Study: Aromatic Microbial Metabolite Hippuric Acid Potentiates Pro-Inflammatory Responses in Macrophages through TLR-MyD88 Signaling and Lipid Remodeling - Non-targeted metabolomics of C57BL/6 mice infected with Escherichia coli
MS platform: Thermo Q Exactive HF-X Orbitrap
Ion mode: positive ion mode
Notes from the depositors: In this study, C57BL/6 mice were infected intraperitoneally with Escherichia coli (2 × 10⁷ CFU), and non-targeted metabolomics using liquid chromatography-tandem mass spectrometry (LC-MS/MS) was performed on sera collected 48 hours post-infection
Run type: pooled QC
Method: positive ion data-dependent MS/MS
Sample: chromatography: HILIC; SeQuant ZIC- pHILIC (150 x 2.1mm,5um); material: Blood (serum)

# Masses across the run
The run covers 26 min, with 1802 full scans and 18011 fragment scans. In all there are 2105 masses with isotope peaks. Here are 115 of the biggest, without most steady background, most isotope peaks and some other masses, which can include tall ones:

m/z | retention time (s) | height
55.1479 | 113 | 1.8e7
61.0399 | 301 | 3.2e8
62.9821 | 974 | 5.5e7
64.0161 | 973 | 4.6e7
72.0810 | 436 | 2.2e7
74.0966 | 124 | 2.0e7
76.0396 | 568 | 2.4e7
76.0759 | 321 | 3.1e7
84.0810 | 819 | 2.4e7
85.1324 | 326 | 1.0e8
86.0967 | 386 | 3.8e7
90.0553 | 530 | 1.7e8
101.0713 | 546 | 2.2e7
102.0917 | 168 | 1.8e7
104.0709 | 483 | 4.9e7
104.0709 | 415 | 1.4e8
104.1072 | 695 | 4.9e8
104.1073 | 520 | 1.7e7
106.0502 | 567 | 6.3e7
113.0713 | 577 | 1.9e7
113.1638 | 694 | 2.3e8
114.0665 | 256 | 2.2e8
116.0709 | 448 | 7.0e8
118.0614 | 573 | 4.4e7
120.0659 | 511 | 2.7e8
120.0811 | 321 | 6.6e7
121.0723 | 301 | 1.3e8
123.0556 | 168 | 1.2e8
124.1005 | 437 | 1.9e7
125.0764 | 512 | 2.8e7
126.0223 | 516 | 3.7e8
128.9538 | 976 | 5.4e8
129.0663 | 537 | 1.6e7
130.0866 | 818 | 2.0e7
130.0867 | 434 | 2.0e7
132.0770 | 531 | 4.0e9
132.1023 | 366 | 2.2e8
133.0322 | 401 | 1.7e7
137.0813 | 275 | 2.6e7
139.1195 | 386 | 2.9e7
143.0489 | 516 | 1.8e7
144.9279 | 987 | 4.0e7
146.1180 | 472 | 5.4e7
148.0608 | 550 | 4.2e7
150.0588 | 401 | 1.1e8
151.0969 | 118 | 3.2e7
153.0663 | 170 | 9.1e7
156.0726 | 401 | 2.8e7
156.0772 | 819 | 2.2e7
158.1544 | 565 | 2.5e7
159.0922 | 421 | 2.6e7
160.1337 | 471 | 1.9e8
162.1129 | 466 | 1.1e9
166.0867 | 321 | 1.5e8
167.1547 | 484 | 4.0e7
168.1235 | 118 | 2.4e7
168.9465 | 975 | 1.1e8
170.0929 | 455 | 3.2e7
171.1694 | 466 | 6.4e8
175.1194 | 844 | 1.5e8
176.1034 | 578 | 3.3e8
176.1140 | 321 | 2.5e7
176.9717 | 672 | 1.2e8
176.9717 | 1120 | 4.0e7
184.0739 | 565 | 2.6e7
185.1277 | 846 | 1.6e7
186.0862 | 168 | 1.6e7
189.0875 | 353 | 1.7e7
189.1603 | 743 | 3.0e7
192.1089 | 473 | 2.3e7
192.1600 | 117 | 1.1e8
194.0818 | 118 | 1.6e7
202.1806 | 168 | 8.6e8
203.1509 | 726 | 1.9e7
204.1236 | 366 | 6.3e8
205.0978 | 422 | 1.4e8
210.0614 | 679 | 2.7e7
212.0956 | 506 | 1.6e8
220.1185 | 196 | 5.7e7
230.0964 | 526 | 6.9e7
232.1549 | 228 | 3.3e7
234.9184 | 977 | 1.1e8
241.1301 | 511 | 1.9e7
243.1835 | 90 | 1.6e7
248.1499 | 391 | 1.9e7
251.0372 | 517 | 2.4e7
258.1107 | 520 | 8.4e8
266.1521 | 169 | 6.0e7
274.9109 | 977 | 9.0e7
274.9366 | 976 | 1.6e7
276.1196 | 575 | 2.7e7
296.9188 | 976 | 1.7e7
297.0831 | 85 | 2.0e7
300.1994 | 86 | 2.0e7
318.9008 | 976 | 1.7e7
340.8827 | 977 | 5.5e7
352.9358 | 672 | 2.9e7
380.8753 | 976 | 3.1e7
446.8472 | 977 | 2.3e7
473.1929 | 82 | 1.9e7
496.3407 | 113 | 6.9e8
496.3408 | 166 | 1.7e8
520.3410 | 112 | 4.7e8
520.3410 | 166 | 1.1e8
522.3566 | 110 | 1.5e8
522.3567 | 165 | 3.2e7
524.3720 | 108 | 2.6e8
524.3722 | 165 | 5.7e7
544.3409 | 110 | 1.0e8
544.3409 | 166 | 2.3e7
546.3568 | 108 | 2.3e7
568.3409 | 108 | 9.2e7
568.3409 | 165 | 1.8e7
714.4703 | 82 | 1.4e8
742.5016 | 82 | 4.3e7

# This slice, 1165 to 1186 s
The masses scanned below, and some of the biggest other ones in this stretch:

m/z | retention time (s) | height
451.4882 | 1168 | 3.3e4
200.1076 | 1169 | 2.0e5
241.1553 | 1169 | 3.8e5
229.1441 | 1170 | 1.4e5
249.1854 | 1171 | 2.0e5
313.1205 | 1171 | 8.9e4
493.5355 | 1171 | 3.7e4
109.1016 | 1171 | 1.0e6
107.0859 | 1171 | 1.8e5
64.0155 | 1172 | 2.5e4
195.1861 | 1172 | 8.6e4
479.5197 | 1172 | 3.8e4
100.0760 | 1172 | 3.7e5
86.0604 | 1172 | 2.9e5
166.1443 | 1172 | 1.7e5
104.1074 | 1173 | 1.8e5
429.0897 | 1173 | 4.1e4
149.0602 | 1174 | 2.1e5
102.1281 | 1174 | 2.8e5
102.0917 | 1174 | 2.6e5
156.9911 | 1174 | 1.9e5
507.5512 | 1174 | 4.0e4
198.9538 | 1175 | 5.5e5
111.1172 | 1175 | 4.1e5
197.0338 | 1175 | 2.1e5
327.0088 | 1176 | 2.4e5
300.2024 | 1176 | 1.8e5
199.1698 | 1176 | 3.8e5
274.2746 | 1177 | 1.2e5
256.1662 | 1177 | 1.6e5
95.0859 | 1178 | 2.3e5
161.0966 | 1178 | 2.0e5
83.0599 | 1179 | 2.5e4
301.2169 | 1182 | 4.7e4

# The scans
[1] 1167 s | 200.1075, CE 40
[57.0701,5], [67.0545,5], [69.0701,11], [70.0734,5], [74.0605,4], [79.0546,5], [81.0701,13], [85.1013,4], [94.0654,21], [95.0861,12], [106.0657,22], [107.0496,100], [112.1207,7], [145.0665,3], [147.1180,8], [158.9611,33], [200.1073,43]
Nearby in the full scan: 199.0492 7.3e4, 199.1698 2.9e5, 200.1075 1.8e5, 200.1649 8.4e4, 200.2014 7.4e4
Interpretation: Likely formula C13H13NO ([M+H]+, ion C13H14NO+). The spectrum may be mixed.
Possible structures for C13H13NO [M+H]+ (probability): 2-[(2-aminophenyl)methyl]phenol, Nc1ccccc1Cc1ccccc1O, p=10%; none of these, p=90%
Peaks: 57.0701 = C4H9+; 67.0545 = C5H7+; 69.0701 = C5H9+; 79.0546 = C6H7+; 81.0701 = C6H9+; 94.0654 = C6H8N+; 95.0861 = C7H11+; 106.0657 = C7H8N+ (loss of C6H6O); 107.0496 = C7H7O+ (loss of C6H7N); 200.1073 = C13H14NO+ precursor

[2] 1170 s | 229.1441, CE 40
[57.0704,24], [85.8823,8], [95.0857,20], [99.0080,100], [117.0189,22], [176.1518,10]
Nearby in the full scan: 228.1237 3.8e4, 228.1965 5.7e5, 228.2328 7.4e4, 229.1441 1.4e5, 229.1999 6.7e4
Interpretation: Likely formula C12H20O4 ([M+H]+, ion C12H21O4+). Class: Fatty Acyls.
Peaks: 57.0704 = C4H9+; 95.0857 = C7H11+; 99.0080 = C4H3O3+; 117.0189 = C4H5O4+

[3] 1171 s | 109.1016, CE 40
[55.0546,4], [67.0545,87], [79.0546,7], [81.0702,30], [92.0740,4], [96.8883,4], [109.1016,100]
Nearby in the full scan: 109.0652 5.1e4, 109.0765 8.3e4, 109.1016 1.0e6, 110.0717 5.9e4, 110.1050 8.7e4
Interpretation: Ion formula C8H13+; adduct and structure open.
Peaks: 55.0546 = C4H7+ (loss of C4H6); 67.0545 = C5H7+ (loss of C3H6); 79.0546 = C6H7+ (loss of C2H6); 81.0702 = C6H9+ (loss of C2H4); 109.1016 = C8H13+ precursor

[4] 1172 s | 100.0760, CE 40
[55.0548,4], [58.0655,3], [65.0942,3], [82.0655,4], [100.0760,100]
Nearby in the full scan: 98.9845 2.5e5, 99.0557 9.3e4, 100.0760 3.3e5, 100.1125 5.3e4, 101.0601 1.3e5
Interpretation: Ion formula C5H10NO+; adduct and structure open.
Possible structures for C5H9NO [M+H]+ (probability): 1-amino-3-methylbut-3-en-2-one, C=C(C)C(=O)CN, p=27%; Cyclopentan-1-one oxime, ON=C1CCCC1, p=6%; 4-aminopent-3-en-2-one, CC(=O)C=C(C)N, p=4%; 4-iminopentan-2-one, CC(=N)CC(C)=O, p=3%; none of these, p=60%
Peaks: 55.0548 = C4H7+ (loss of CH3NO); 58.0655 = C3H8N+ (loss of C2H2O); 82.0655 = C5H8N+ (loss of H2O); 100.0760 = C5H10NO+ precursor

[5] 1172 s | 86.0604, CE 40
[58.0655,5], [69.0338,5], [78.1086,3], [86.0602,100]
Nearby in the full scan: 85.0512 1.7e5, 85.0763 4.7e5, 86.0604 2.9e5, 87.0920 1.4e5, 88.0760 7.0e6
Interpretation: Ion formula C4H8NO+; adduct and structure open.
Peaks: 58.0655 = C3H8N+ (loss of CO); 69.0338 = C4H5O+ (loss of NH3); 86.0602 = C4H8NO+ precursor

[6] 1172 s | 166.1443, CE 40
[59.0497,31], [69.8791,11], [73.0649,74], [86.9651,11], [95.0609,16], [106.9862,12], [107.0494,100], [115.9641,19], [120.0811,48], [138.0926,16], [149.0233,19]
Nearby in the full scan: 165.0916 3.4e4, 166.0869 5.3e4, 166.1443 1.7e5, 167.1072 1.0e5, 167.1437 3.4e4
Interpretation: Likely formula C7H16O3 ([M+NH4]+, ion C7H20NO3+). Some main peaks are unassigned, so the spectrum may be mixed.

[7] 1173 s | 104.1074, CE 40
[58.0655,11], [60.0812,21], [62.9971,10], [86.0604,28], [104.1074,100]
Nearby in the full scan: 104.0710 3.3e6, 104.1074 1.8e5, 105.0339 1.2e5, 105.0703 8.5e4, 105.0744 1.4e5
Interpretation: Ion formula C5H14NO+; adduct and structure open. The spectrum may be mixed.

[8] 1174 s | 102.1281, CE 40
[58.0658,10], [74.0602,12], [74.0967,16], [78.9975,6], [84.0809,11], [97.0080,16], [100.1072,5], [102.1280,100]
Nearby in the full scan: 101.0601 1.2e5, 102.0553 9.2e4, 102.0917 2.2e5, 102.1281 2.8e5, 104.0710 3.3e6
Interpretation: Likely formula C6H15N ([M+H]+, ion C6H16N+). The spectrum may be mixed.

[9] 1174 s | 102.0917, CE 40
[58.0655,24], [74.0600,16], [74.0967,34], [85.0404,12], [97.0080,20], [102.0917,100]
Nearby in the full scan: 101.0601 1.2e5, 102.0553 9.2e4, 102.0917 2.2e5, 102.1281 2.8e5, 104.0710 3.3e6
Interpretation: Ion formula C5H12NO+; adduct and structure open.
Peaks: 58.0655 = C3H8N+ (loss of C2H4O); 74.0600 = C3H8NO+ (loss of C2H4); 74.0967 = C4H12N+ (loss of CO); 102.0917 = C5H12NO+ precursor

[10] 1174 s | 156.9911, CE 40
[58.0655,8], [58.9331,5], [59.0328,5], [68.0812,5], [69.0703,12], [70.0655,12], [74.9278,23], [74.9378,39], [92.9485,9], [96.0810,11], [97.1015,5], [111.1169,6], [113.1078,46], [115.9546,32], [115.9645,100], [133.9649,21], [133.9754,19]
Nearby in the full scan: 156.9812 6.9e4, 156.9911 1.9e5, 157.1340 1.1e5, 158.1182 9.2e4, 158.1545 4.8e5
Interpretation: Reads as inorganic or metal-containing ion. The spectrum may be mixed.

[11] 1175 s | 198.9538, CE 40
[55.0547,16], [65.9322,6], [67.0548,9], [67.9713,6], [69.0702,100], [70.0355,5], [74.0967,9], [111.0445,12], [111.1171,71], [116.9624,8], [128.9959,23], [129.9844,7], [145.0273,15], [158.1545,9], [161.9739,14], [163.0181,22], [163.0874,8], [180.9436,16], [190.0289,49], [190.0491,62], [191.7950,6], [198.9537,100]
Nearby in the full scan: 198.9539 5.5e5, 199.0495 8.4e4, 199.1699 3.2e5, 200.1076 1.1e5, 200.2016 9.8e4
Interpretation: Ion formula CH6NaO6P2+; adduct and structure open. A better scan would help confirm this. Some main peaks are unassigned, so the spectrum may be mixed. The spectrum may be mixed.

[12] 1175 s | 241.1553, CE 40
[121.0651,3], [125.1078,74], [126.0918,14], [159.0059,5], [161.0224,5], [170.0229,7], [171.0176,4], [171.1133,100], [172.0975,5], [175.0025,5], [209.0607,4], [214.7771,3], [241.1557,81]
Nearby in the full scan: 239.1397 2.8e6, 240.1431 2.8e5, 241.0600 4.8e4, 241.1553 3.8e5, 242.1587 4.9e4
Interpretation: Ion formula C12H21N2O3+; adduct and structure open. Class: Carboxylic acids and derivatives.
Peaks: 125.1078 = C7H13N2+; 126.0918 = C7H12NO+; 171.1133 = C8H15N2O2+ (loss of C4H6O); 172.0975 = C8H14NO3+ (loss of C4H7N); 241.1557 = C12H21N2O3+ precursor

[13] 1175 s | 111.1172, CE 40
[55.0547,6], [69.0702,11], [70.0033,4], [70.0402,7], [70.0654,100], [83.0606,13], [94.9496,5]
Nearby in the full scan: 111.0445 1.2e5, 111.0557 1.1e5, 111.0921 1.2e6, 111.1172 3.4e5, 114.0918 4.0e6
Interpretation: Low-mass fragments fit 69.0702 C5H9+, 55.0547 C4H7+. The spectrum may be mixed.

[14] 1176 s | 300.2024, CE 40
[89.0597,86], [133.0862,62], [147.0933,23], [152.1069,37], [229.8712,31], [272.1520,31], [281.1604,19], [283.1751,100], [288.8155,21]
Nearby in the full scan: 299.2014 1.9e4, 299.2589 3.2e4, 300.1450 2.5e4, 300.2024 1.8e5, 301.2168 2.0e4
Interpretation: Ion formula C12H30NO7+; adduct and structure open. Class: Organooxygen compounds.
Peaks: 89.0597 = C4H9O2+; 133.0862 = C6H13O3+; 152.1069 = C9H14NO+; 283.1751 = C12H27O7+ (loss of NH3)

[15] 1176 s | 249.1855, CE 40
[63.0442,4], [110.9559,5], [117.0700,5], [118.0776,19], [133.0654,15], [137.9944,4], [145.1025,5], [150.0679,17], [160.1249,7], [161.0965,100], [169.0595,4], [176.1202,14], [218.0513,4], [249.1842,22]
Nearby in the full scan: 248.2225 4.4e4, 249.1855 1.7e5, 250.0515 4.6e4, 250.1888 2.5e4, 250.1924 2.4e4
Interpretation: Ion formula C16H25O2+; adduct and structure open. Class: Organooxygen compounds.
Peaks: 63.0442 = C2H7O2+; 117.0700 = C9H9+; 118.0776 = C9H10+•; 133.0654 = C9H9O+; 145.1025 = C11H13+; 150.0679 = C9H10O2+•; 161.0965 = C11H13O+ (loss of C5H12O); 176.1202 = C12H16O+•; 249.1842 = C16H25O2+ precursor

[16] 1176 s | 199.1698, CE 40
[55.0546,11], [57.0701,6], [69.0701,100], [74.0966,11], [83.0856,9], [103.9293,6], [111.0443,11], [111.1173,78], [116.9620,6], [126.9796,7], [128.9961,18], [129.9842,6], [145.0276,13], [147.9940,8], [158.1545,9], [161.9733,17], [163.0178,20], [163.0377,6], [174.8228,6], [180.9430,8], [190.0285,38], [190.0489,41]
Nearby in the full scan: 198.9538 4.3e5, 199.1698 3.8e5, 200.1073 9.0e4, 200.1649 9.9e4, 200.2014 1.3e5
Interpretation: Ion formula C12H23O2+; adduct and structure open.
Peaks: 55.0546 = C4H7+; 57.0701 = C4H9+; 69.0701 = C5H9+; 83.0856 = C6H11+; 111.1173 = C8H15+ (loss of C4H8O2)

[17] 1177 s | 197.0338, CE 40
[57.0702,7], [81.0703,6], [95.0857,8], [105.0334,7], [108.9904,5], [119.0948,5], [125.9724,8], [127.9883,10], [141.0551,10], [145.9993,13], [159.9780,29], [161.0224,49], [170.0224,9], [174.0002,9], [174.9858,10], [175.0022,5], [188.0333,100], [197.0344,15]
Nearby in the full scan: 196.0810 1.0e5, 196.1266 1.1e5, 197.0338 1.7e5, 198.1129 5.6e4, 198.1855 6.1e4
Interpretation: Low-mass fragments fit 105.0334 C7H5O+.

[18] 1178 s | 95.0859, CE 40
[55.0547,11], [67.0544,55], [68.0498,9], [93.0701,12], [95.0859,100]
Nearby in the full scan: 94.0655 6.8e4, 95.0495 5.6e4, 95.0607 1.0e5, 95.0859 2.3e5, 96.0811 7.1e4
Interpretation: Ion formula C7H11+; adduct and structure open.
Peaks: 55.0547 = C4H7+ (loss of C3H4); 67.0544 = C5H7+ (loss of C2H4); 95.0859 = C7H11+ precursor

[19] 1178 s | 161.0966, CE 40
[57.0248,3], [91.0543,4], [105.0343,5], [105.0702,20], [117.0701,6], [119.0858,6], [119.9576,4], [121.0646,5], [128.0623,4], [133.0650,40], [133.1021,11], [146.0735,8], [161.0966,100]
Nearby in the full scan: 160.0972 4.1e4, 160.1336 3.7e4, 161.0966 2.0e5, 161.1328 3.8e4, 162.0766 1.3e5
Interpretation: Ion formula C11H13O+; adduct and structure open. May be an in-source fragment.
Peaks: 91.0543 = C7H7+ (loss of C4H6O); 105.0343 = C7H5O+ (loss of C4H8); 105.0702 = C8H9+ (loss of C3H4O); 117.0701 = C9H9+ (loss of C2H4O); 119.0858 = C9H11+ (loss of C2H2O); 121.0646 = C8H9O+ (loss of C3H4); 128.0623 = C10H8+•; 133.0650 = C9H9O+ (loss of C2H4); 133.1021 = C10H13+ (loss of CO); 146.0735 = C10H10O+•; 161.0966 = C11H13O+ precursor

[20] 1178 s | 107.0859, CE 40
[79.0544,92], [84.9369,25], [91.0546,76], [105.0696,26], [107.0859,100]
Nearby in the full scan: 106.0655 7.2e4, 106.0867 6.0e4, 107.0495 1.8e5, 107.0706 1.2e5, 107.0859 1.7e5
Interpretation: Ion formula C8H11+; adduct and structure open.
Peaks: 79.0544 = C6H7+ (loss of C2H4); 91.0546 = C7H7+ (loss of CH4); 107.0859 = C8H11+ precursor

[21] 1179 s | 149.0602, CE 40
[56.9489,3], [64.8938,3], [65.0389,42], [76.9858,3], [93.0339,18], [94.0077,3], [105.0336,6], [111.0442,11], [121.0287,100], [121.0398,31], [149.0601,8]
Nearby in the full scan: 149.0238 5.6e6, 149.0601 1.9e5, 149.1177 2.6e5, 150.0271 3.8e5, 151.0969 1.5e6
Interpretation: Ion formula C9H9O2+; adduct and structure open.
Possible structures for C9H10O3 [M+H-H2O]+ (probability): Ethyl salicylate, CCOC(=O)c1ccccc1O, p=23%; 2-Ethoxybenzoic acid, CCOc1ccccc1C(=O)O, p=3%; none of these, p=74%
Peaks: 65.0389 = C5H5+ (loss of C4H4O2); 93.0339 = C6H5O+ (loss of C3H4O); 105.0336 = C7H5O+ (loss of C2H4O); 111.0442 = C6H7O2+ (loss of C3H2); 121.0287 = C7H5O2+ (loss of C2H4); 149.0601 = C9H9O2+ precursor

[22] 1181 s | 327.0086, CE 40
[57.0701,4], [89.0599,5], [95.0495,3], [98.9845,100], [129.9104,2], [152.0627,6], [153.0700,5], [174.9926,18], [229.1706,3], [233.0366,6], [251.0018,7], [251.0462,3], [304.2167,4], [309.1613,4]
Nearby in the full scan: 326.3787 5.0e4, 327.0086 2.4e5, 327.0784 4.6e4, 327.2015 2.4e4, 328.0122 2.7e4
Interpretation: Ion formula probably C9H19Cl3O4P+.
Peaks: 57.0701 = C4H9+

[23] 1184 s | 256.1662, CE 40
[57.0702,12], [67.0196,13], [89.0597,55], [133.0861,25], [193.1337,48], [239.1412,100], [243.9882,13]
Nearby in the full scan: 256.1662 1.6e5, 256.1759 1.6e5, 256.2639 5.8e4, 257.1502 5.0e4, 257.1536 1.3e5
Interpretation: Low-mass fragments fit 133.0861 C6H13O3+, 89.0597 C4H9O2+, 57.0702 C4H9+. Commonly read as 133.0861 (polyethylene glycol unit), 89.0597 (polyethylene glycol unit), though other structures fit. The spectrum may be mixed.

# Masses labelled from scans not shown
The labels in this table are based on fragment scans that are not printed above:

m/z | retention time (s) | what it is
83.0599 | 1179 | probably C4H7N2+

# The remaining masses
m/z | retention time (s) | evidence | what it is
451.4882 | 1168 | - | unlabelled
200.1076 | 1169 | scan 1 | probably C13H13NO [M+H]+ (the spectrum may be mixed)
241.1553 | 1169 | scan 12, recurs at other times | C12H21N2O3+ (perhaps background, or a peak's tail)
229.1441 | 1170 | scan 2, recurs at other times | probably C12H20O4 [M+H]+ (perhaps background, or a peak's tail)
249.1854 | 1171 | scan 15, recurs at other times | C16H25O2+ (perhaps background, or a peak's tail)
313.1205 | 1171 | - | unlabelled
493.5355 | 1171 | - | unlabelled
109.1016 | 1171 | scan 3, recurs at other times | C8H13+ (perhaps background, or a peak's tail)
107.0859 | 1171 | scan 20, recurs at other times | C8H11+ (perhaps background, or a peak's tail)
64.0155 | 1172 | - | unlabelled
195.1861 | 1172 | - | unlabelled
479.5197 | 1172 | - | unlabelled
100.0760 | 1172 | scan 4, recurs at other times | C5H10NO+ (perhaps background, or a peak's tail)
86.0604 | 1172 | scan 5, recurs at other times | C4H8NO+ (perhaps background, or a peak's tail)
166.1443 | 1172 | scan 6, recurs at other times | probably C7H16O3 [M+NH4]+ (the spectrum may be mixed) (perhaps background, or a peak's tail)
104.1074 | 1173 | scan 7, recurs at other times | probably C5H14NO+ (the spectrum may be mixed) (perhaps background, or a peak's tail)
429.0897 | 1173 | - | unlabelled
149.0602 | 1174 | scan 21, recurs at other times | C9H9O2+ (perhaps background, or a peak's tail)
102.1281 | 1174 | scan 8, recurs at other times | probably C6H15N [M+H]+ (the spectrum may be mixed) (perhaps background, or a peak's tail)
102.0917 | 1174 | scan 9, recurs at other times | C5H12NO+ (perhaps background, or a peak's tail)
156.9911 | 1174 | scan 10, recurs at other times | probably an inorganic or metal-containing ion (perhaps background, or a peak's tail)
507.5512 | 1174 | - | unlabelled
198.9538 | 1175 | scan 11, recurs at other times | probably CH6NaO6P2+ (the spectrum may be mixed) (perhaps background, or a peak's tail)
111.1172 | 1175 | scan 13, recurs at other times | unlabelled (perhaps background, or a peak's tail)
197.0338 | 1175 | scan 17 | unlabelled
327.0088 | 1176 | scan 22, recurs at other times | tentatively C9H19Cl3O4P+ (perhaps background, or a peak's tail)
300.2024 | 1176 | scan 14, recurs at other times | C12H30NO7+ (perhaps background, or a peak's tail)
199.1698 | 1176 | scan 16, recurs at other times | C12H23O2+ (perhaps background, or a peak's tail)
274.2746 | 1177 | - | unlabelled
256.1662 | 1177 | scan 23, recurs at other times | unlabelled (perhaps background, or a peak's tail)
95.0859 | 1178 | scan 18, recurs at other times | C7H11+ (perhaps background, or a peak's tail)
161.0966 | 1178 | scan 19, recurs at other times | C11H13O+ (perhaps background, or a peak's tail)
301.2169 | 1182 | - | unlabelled